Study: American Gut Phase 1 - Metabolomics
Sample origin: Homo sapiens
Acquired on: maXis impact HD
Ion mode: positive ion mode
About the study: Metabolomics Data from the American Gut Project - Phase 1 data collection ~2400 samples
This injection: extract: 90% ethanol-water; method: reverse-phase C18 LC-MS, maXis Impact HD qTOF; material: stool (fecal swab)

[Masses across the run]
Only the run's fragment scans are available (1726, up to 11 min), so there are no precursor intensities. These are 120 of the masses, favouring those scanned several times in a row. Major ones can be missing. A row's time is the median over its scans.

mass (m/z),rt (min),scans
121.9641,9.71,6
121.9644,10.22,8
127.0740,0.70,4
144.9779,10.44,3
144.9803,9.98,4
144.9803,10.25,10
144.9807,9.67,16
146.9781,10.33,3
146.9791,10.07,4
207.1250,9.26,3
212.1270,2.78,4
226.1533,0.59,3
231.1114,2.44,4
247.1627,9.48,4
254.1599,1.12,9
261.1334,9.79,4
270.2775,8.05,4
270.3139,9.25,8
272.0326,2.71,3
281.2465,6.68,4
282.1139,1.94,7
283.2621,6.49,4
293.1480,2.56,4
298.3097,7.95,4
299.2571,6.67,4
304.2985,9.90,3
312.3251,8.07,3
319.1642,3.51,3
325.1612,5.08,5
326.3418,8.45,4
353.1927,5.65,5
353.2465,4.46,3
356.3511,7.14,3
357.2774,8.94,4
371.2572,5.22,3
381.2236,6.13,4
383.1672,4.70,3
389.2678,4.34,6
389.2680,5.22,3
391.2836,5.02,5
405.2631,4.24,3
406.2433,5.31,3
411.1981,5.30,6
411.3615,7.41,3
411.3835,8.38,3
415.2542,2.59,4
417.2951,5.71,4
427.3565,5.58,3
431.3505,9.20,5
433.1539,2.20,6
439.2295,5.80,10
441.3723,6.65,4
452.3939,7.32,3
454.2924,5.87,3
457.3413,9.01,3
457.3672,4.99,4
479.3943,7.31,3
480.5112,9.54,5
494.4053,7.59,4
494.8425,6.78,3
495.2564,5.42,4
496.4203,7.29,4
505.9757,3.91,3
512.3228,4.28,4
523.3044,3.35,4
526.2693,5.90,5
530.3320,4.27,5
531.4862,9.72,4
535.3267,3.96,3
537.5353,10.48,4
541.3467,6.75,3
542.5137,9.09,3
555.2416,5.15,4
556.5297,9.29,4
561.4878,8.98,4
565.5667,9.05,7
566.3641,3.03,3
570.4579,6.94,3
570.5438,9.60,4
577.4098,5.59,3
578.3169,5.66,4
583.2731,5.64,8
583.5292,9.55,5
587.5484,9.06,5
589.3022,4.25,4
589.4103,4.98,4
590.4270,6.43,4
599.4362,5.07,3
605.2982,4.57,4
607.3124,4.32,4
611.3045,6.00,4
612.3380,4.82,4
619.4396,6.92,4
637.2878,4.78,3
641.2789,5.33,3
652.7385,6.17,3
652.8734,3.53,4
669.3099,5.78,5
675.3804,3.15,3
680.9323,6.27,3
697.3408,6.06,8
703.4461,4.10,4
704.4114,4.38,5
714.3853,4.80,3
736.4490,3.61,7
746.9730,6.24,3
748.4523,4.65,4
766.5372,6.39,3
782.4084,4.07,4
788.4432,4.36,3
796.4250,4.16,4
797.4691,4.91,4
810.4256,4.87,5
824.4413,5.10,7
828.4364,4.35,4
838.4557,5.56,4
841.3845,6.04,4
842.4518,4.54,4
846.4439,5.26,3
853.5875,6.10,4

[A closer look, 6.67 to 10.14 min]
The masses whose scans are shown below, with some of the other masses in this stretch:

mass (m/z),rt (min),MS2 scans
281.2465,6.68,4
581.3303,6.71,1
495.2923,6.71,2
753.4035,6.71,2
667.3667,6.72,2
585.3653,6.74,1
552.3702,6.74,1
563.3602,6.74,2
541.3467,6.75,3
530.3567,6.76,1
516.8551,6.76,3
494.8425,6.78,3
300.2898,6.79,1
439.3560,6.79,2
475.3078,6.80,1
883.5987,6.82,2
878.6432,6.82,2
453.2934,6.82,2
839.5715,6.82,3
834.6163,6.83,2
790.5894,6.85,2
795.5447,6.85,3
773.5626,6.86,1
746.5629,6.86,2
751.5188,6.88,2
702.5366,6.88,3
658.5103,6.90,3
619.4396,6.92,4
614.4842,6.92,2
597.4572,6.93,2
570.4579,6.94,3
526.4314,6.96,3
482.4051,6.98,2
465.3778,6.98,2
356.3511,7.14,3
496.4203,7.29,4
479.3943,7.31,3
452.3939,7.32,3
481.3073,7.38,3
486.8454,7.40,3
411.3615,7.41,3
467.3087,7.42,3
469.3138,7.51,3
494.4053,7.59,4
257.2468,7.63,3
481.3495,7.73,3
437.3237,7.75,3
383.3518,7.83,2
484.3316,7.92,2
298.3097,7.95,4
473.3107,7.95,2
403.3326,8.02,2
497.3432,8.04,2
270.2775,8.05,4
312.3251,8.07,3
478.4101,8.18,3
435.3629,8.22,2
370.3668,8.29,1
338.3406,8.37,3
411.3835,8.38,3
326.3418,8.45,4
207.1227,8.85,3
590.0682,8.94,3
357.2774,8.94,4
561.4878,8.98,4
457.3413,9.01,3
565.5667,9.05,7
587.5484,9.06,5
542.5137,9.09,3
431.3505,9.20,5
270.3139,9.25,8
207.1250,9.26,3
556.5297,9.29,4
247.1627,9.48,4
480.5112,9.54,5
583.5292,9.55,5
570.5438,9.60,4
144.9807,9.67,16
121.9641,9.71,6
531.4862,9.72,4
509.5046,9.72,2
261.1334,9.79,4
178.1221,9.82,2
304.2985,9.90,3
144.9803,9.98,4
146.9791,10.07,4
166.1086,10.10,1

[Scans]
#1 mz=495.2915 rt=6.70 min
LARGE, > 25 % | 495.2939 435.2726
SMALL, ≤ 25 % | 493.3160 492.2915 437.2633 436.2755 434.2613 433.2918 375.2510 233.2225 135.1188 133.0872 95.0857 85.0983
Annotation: Ion formula C25H44NaO8+; adduct and structure open. This scan alone may not settle the call. Confidence 0.90.
Fragment ions: 95.0857 C7H11+ | 433.2918 C24H42NaO5+ (loss of CH2O3) | 495.2939 C25H44NaO8+ (precursor)

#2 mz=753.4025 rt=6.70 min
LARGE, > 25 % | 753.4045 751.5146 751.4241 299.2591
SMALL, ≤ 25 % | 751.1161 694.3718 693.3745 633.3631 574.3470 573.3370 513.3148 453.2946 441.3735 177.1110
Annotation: Precursor loses C6H12O6 to 573.3370. No formula scored well. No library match.

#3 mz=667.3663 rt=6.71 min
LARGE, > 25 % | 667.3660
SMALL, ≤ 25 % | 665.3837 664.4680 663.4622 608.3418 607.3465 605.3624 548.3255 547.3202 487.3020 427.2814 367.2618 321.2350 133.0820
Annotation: Precursor loses C2H4O2 to 607.3465, C6H12O6 to 487.3020. No formula scored well. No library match.

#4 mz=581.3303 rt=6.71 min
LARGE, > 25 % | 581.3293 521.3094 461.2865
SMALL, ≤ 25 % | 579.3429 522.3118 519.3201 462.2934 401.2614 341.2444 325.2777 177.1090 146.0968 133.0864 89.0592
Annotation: Best ion formula, uncertain: C29H50NaO10+. Confidence 0.57.
Fragment ions: 89.0592 C4H9O2+ | 133.0864 C6H13O3+ | 341.2444 C21H34NaO2+ | 462.2934 C25H43NaO6+• | 581.3293 C29H50NaO10+ (precursor)

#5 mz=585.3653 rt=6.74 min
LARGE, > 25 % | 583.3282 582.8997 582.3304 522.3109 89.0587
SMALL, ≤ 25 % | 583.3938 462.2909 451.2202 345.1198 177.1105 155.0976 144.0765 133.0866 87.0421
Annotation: By mass alone: 133.0866 C6H13O3+, 89.0587 C4H9O2+. Possible markers: 133.0866 (polyethylene glycol unit), 89.0587 (polyethylene glycol unit). No formula scored well. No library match.

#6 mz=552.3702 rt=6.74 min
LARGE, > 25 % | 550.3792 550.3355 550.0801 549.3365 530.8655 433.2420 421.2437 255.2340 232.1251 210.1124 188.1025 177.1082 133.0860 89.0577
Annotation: By mass alone: 133.0860 C6H13O3+. Possible markers: 133.0860 (polyethylene glycol unit). No formula scored well. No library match.

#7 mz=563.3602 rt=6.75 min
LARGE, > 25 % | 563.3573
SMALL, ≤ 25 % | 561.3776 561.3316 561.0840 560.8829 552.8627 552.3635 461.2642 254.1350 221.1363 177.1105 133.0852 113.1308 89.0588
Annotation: By mass alone: 89.0588 C4H9O2+. Possible markers: 89.0588 (polyethylene glycol unit). No formula scored well. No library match.

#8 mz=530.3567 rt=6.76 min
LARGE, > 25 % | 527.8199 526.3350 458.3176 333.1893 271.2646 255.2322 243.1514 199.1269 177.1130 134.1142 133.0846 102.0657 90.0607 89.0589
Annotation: By mass alone: 102.0657 C3H8N3O+, 89.0589 C4H9O2+. Possible markers: 89.0589 (polyethylene glycol unit). No formula scored well. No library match.

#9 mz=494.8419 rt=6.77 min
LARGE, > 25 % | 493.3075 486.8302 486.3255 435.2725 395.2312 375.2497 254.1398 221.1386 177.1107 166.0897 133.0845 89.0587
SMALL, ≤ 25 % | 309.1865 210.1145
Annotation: By mass alone: 89.0587 C4H9O2+. Possible markers: 89.0587 (polyethylene glycol unit). No formula scored well. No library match.

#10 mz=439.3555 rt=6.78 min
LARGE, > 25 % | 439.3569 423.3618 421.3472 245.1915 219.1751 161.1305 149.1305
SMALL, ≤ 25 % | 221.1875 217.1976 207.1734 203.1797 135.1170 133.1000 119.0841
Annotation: Ion formula C30H47O2+; adduct and structure open.

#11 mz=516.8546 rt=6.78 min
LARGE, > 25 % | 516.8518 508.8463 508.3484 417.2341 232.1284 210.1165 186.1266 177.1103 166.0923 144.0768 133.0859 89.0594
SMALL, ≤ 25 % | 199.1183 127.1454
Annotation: By mass alone: 133.0859 C6H13O3+, 89.0594 C4H9O2+. Possible markers: 133.0859 (polyethylene glycol unit), 89.0594 (polyethylene glycol unit). No formula scored well. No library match.

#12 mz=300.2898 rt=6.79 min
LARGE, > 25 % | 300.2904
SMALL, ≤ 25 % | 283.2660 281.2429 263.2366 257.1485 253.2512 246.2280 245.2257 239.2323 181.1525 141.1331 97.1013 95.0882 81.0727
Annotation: Ion formula C18H38NO2+; adduct and structure open.

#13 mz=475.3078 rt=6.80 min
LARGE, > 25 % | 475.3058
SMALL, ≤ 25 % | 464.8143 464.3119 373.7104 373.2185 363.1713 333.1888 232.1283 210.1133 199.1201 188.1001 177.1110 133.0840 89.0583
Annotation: Best ion formula, uncertain: C28H43O6+. This scan alone may not settle the call.

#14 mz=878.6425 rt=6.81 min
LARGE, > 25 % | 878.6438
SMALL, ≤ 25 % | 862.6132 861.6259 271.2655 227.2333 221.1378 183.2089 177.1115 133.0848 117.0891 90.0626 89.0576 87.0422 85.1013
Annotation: Best ion formula, uncertain: C43H92NO16+.

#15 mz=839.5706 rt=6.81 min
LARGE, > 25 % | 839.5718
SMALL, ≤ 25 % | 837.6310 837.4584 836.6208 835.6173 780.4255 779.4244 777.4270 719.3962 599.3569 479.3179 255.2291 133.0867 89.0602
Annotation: Best ion formula, uncertain: C41H84NaO15+. Another ion of the same compound would help confirm this.

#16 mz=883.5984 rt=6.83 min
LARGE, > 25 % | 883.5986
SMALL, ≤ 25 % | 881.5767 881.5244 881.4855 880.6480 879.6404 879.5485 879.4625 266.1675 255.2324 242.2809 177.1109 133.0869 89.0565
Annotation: Best ion formula, uncertain: C43H88NaO16+. Another ion of the same compound would help confirm this.

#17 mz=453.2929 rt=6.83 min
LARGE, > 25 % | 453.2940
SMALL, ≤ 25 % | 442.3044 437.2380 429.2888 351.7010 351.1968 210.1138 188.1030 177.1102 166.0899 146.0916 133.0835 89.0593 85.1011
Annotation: By mass alone: 146.0916 C5H12N3O2+, 89.0593 C4H9O2+, 85.1011 C6H13+. Possible markers: 89.0593 (polyethylene glycol unit). No formula scored well. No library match.

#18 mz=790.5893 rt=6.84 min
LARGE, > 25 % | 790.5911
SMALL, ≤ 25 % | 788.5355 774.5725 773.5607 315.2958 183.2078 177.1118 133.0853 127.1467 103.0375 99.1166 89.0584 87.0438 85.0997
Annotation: C39H84NO14+; most likely C39H80O14 as [M+NH4]+. No structure assigned. Confidence 0.88. Likely class: Organooxygen compounds. This scan alone may not settle the call.
Fragment ions: 87.0438 C4H7O2+ | 99.1166 C7H15+ | 133.0853 C6H13O3+ | 773.5607 C39H81O14+ (loss of NH3) | 790.5911 C39H84NO14+ (precursor)
Chance of each structure for C39H80O14 [M+NH4]+: CCCCCCCCCCCCCOCCOCCOCCOCCOCCOCCOCCOCCOCCOCCOCCOCCOCCO 28% | other 72%

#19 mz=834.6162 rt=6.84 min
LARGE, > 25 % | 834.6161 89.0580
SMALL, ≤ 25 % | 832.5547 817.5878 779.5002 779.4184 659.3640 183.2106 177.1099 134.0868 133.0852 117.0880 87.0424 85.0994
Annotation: Best ion formula, uncertain: C41H88NO15+. This scan alone may not settle the call.

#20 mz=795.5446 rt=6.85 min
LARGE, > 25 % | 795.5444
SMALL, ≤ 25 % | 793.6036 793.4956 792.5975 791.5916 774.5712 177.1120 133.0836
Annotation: Elutes with scan 18, and the two masses fit one molecule, C39H80O14, as [M+NH4]+ there and [M+Na]+ here. So this ion is probably C39H80NaO14+.

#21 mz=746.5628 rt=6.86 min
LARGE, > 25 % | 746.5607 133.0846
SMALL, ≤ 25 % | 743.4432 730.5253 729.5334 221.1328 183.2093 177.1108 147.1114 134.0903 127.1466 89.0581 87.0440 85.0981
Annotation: Ion formula C37H80NO13+; adduct and structure open. This scan alone may not settle the call.

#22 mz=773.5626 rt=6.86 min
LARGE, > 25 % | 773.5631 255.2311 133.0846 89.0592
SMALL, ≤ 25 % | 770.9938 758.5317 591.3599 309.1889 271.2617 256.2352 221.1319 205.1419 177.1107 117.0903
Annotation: Comes out with scan 18, and the two masses fit one molecule, C39H80O14, as [M+NH4]+ there and [M+H]+ here. The ion is then C39H81O14+.
Fragment ions: 89.0592 C4H9O2+ | 117.0903 C6H13O2+ | 205.1419 C10H21O4+ | 221.1319 C17H17+ | 255.2311 C16H31O2+ | 271.2617 C17H35O2+ | 309.1889 C14H29O7+ | 773.5631 C39H81O14+ (precursor)
Chance of each structure for C39H80O14 [M+H]+: CCCCCCCCCCCCCOCCOCCOCCOCCOCCOCCOCCOCCOCCOCCOCCOCCOCCO 38% | other 62%

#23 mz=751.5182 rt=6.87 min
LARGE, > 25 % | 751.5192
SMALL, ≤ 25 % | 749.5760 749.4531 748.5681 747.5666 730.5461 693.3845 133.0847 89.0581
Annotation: Ion formula C37H76NaO13+; adduct and structure open. Another ion of the same compound would help confirm this.

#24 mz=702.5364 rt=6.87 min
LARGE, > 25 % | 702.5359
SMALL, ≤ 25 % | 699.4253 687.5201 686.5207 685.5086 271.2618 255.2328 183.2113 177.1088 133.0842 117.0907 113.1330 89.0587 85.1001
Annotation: [M+NH4]+ of C35H72O12; a weak lead is CCCCCCCCCCCCCOCCOCCOCCOCCOCCOCCOCCOCCOCCOCCOCCO or something close to it. Confidence 0.51. Likely class: Organooxygen compounds.
Fragment ions: 85.1001 C6H13+ | 89.0587 C4H9O2+ | 113.1330 C8H17+ | 117.0907 C6H13O2+ | 183.2113 C13H27+ | 255.2328 C16H31O2+ | 271.2618 C17H35O2+ | 685.5086 C35H73O12+ (loss of NH3) | 702.5359 C35H76NO12+ (precursor)
Chance of each structure for C35H72O12 [M+NH4]+: CCCCCCCCCCCCCOCCOCCOCCOCCOCCOCCOCCOCCOCCOCCOCCO 41% | CC(C)CCCCCCCCCCOCCOCCOCCOCCOCCOCCOCCOCCOCCOCCOCCO 7% | other 52%

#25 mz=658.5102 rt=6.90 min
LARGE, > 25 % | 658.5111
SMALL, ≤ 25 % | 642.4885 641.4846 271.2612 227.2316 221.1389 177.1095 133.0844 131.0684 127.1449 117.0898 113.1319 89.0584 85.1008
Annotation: Ion formula C33H72NO11+; adduct and structure open. This scan alone may not settle the call.

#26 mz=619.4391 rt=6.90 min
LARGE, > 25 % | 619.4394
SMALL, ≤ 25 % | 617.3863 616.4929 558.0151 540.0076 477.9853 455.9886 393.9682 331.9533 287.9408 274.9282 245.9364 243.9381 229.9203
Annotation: Best ion formula, uncertain: C31H64NaO10+. Another ion of the same compound would help confirm this.

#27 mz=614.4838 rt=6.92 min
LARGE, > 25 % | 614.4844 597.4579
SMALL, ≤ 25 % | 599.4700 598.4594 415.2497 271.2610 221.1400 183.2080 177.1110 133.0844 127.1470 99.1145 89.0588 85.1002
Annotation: [M+NH4]+ of C31H64O10; a weak lead is CCCCCCCCCCCCCOCCOCCOCCOCCOCCOCCOCCOCCOCCO or something close to it. Confidence 0.51. Likely class: Organooxygen compounds.
Fragment ions: 85.1002 C6H13+ | 89.0588 C4H9O2+ | 127.1470 C9H19+ | 271.2610 C17H35O2+ | 597.4579 C31H65O10+ (loss of NH3) | 614.4844 C31H68NO10+ (precursor)
Chance of each structure for C31H64O10 [M+NH4]+: CCCCCCCCCCCCCOCCOCCOCCOCCOCCOCCOCCOCCOCCO 37% | CC(C)CCCCCCCCCCOCCOCCOCCOCCOCCOCCOCCOCCOCCO 6% | CCCCCCCCCCC(C)COCCOCCOCCOCCOCCOCCOCCOCCOCCO 4% | other 53%

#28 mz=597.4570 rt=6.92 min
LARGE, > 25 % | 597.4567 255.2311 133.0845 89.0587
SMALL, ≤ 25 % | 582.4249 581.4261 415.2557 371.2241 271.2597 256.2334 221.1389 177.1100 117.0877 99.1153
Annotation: Appears at about the same time as scan 27, and together they fit one molecule, C31H64O10, as [M+NH4]+ there and [M+H]+ here. So this ion is probably C31H65O10+.
Fragment ions: 89.0587 C4H9O2+ | 221.1389 C10H21O5+ | 255.2311 C16H31O2+ | 581.4261 C30H61O10+ (loss of CH4) | 597.4567 C31H65O10+ (precursor)
Chance of each structure for C31H64O10 [M+H]+: CCCCCCCCCCCCCOCCOCCOCCOCCOCCOCCOCCOCCOCCO 10% | COCCCCCCC(OC)C(CCCCCCCCOCCOCCOCCOCCOCCOCCO)OC 4% | other 86%

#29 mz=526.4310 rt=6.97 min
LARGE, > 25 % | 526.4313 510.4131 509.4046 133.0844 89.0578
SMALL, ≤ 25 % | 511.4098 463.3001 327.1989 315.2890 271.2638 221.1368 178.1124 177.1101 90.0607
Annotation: Best ion formula, uncertain: C27H60NO8+. Another ion of the same compound would help confirm this.

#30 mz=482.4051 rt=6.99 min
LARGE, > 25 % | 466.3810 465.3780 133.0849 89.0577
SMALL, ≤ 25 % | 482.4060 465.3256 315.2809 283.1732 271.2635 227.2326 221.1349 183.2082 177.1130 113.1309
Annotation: Best ion formula, uncertain: C25H56NO7+. This scan alone may not settle the call. Confidence 0.69.
Fragment ions: 283.1732 C12H27O7+ | 465.3780 C25H53O7+ (loss of NH3) | 482.4060 C25H56NO7+ (precursor)
Chance of each structure for C25H52O7 [M+NH4]+: CCCCCCCCCCCCCOCCOCCOCCOCCOCCOCCO 27% | CC(C)CCCCCCCCCCOCCOCCOCCOCCOCCOCCO 4% | other 69%

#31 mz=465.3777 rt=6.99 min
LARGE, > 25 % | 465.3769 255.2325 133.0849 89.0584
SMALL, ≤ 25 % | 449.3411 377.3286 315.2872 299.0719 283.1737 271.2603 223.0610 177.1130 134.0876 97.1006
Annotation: C25H53O7+; most likely C25H52O7 as [M+H]+. No structure assigned. This scan alone may not settle the call. Confidence 0.89.
Fragment ions: 97.1006 C7H13+ | 255.2325 C16H31O2+ | 283.1737 C12H27O7+ | 315.2872 C19H39O3+ | 465.3769 C25H53O7+ (precursor)
Chance of each structure for C25H52O7 [M+H]+: CCCCCCCCCCCCCOCCOCCOCCOCCOCCOCCO 28% | CC(C)CCCCCCCCCCOCCOCCOCCOCCOCCOCCO 11% | other 61%

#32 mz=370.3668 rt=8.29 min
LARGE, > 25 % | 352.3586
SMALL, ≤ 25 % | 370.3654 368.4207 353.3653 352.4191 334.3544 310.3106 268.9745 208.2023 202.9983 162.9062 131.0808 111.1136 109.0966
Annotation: C23H48NO2+; most likely C23H47NO2 as [M+H]+. No structure assigned. Confidence 0.91.
Fragment ions: 310.3106 C20H40NO+ (loss of C3H8O) | 352.3586 C23H46NO+ (loss of H2O) | 370.3654 C23H48NO2+ (precursor)

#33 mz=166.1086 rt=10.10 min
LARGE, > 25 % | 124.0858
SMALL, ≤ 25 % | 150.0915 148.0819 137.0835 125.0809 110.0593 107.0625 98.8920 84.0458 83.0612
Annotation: C7H12N5+; most likely C7H11N5 as [M+H]+. No structure assigned. Confidence 0.94.
Fragment ions: 124.0858 C6H10N3+ (loss of CH2N2)
Chance of each structure for C7H11N5 [M+H]+: 2-(4,6-dimethylpyrimidin-2-yl)guanidine, Cc1cc(C)nc(N=C(N)N)n1 21% | 2-(2,6-dimethylpyrimidin-4-yl)guanidine, Cc1cc(N=C(N)N)nc(C)n1 8% | other 71%

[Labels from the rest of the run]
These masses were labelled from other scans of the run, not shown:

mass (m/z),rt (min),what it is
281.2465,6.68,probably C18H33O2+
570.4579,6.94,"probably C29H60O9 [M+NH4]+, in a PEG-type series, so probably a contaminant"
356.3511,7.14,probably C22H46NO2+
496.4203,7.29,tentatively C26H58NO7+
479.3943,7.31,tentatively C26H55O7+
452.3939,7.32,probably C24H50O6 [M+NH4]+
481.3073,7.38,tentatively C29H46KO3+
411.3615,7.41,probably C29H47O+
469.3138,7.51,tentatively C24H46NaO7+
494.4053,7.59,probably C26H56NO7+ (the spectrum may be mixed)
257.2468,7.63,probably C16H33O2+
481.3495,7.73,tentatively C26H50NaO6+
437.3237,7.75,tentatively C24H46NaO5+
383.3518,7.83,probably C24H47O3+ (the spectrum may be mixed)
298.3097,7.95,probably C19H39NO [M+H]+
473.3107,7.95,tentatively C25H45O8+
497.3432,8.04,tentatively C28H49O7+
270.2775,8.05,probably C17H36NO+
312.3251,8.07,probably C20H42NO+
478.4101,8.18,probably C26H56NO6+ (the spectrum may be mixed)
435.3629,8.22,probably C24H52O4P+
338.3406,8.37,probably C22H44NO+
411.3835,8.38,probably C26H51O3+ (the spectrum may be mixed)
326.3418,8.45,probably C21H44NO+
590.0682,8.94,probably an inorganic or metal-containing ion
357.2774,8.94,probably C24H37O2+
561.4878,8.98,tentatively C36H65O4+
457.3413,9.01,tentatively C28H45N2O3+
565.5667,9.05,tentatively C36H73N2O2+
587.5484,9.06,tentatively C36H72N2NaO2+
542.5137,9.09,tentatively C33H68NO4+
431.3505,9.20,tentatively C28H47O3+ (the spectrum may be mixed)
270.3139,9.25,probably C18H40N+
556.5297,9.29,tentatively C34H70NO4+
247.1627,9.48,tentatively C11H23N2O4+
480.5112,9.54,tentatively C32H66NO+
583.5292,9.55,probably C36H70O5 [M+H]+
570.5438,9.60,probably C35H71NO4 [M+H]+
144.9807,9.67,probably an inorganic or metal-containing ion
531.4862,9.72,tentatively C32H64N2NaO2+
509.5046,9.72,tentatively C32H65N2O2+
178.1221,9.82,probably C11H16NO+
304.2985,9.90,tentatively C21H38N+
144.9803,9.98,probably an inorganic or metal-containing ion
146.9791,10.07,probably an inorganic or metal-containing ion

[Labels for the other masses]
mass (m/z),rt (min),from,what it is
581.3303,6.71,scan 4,tentatively C29H50NaO10+
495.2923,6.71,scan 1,probably C25H44NaO8+
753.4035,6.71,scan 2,unassigned
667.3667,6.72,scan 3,unassigned
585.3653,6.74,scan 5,unassigned
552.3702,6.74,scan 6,unassigned
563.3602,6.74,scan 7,unassigned
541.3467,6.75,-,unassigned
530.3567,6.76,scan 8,unassigned
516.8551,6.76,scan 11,unassigned
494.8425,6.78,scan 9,unassigned
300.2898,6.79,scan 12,probably C18H38NO2+
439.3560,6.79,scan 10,probably C30H47O2+
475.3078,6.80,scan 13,tentatively C28H43O6+
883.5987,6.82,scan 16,tentatively C43H88NaO16+
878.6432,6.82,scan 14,"tentatively C43H92NO16+, in a PEG-type series, so probably a contaminant"
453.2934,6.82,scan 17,unassigned
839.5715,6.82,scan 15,tentatively C41H84NaO15+
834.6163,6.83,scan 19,"tentatively C41H88NO15+, in a PEG-type series, so probably a contaminant"
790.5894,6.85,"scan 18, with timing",probably [M+NH4]+ of the molecule that gives 773.5626 (C39H80O14)
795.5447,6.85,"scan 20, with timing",probably [M+Na]+ of the molecule that gives 773.5626 (C39H80O14)
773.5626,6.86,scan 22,probably C39H80O14 [M+H]+
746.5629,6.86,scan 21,"probably C37H80NO13+, in a PEG-type series, so probably a contaminant"
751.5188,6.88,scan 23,probably C37H76NaO13+
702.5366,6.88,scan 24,"tentatively CCCCCCCCCCCCCOCCOCCOCCOCCOCCOCCOCCOCCOCCOCCOCCO or an isomer, C35H72O12 [M+NH4]+, usually a lab contaminant"
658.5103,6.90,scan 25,"probably C33H72NO11+, in a PEG-type series, so probably a contaminant"
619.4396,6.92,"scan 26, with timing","probably [M+Na]+ of the molecule that gives 614.4842 (tentatively CCCCCCCCCCCCCOCCOCCOCCOCCOCCOCCOCCOCCOCCO or an isomer), usually a lab contaminant"
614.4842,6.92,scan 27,"tentatively CCCCCCCCCCCCCOCCOCCOCCOCCOCCOCCOCCOCCOCCO or an isomer, C31H64O10 [M+NH4]+, usually a lab contaminant"
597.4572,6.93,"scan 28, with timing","probably [M+H]+ of the molecule that gives 614.4842 (tentatively CCCCCCCCCCCCCOCCOCCOCCOCCOCCOCCOCCOCCOCCO or an isomer), usually a lab contaminant"
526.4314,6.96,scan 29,"tentatively C27H60NO8+, in a PEG-type series, so probably a contaminant"
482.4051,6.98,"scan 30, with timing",probably [M+NH4]+ of the molecule that gives 465.3778 (C25H52O7)
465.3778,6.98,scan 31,probably C25H52O7 [M+H]+
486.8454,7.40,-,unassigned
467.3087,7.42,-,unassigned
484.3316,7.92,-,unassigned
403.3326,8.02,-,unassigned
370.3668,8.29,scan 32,probably C23H47NO2 [M+H]+
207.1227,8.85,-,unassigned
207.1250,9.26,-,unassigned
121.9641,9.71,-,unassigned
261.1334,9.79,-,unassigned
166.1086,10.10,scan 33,probably C7H11N5 [M+H]+

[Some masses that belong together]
- At 6.86 min, 3 masses probably come from one molecule, C39H80O14: 773.5626 [M+H]+, 795.5447 [M+Na]+ and 790.5894 [M+NH4]+.
- At 6.92 min, 3 masses probably come from one molecule, tentatively CCCCCCCCCCCCCOCCOCCOCCOCCOCCOCCOCCOCCOCCO or an isomer (C31H64O10), usually a lab contaminant: 614.4842 [M+NH4]+, 597.4572 [M+H]+ and 619.4396 [M+Na]+.
- At 6.98 min, 2 masses probably come from one molecule, C25H52O7: 465.3778 [M+H]+ and 482.4051 [M+NH4]+.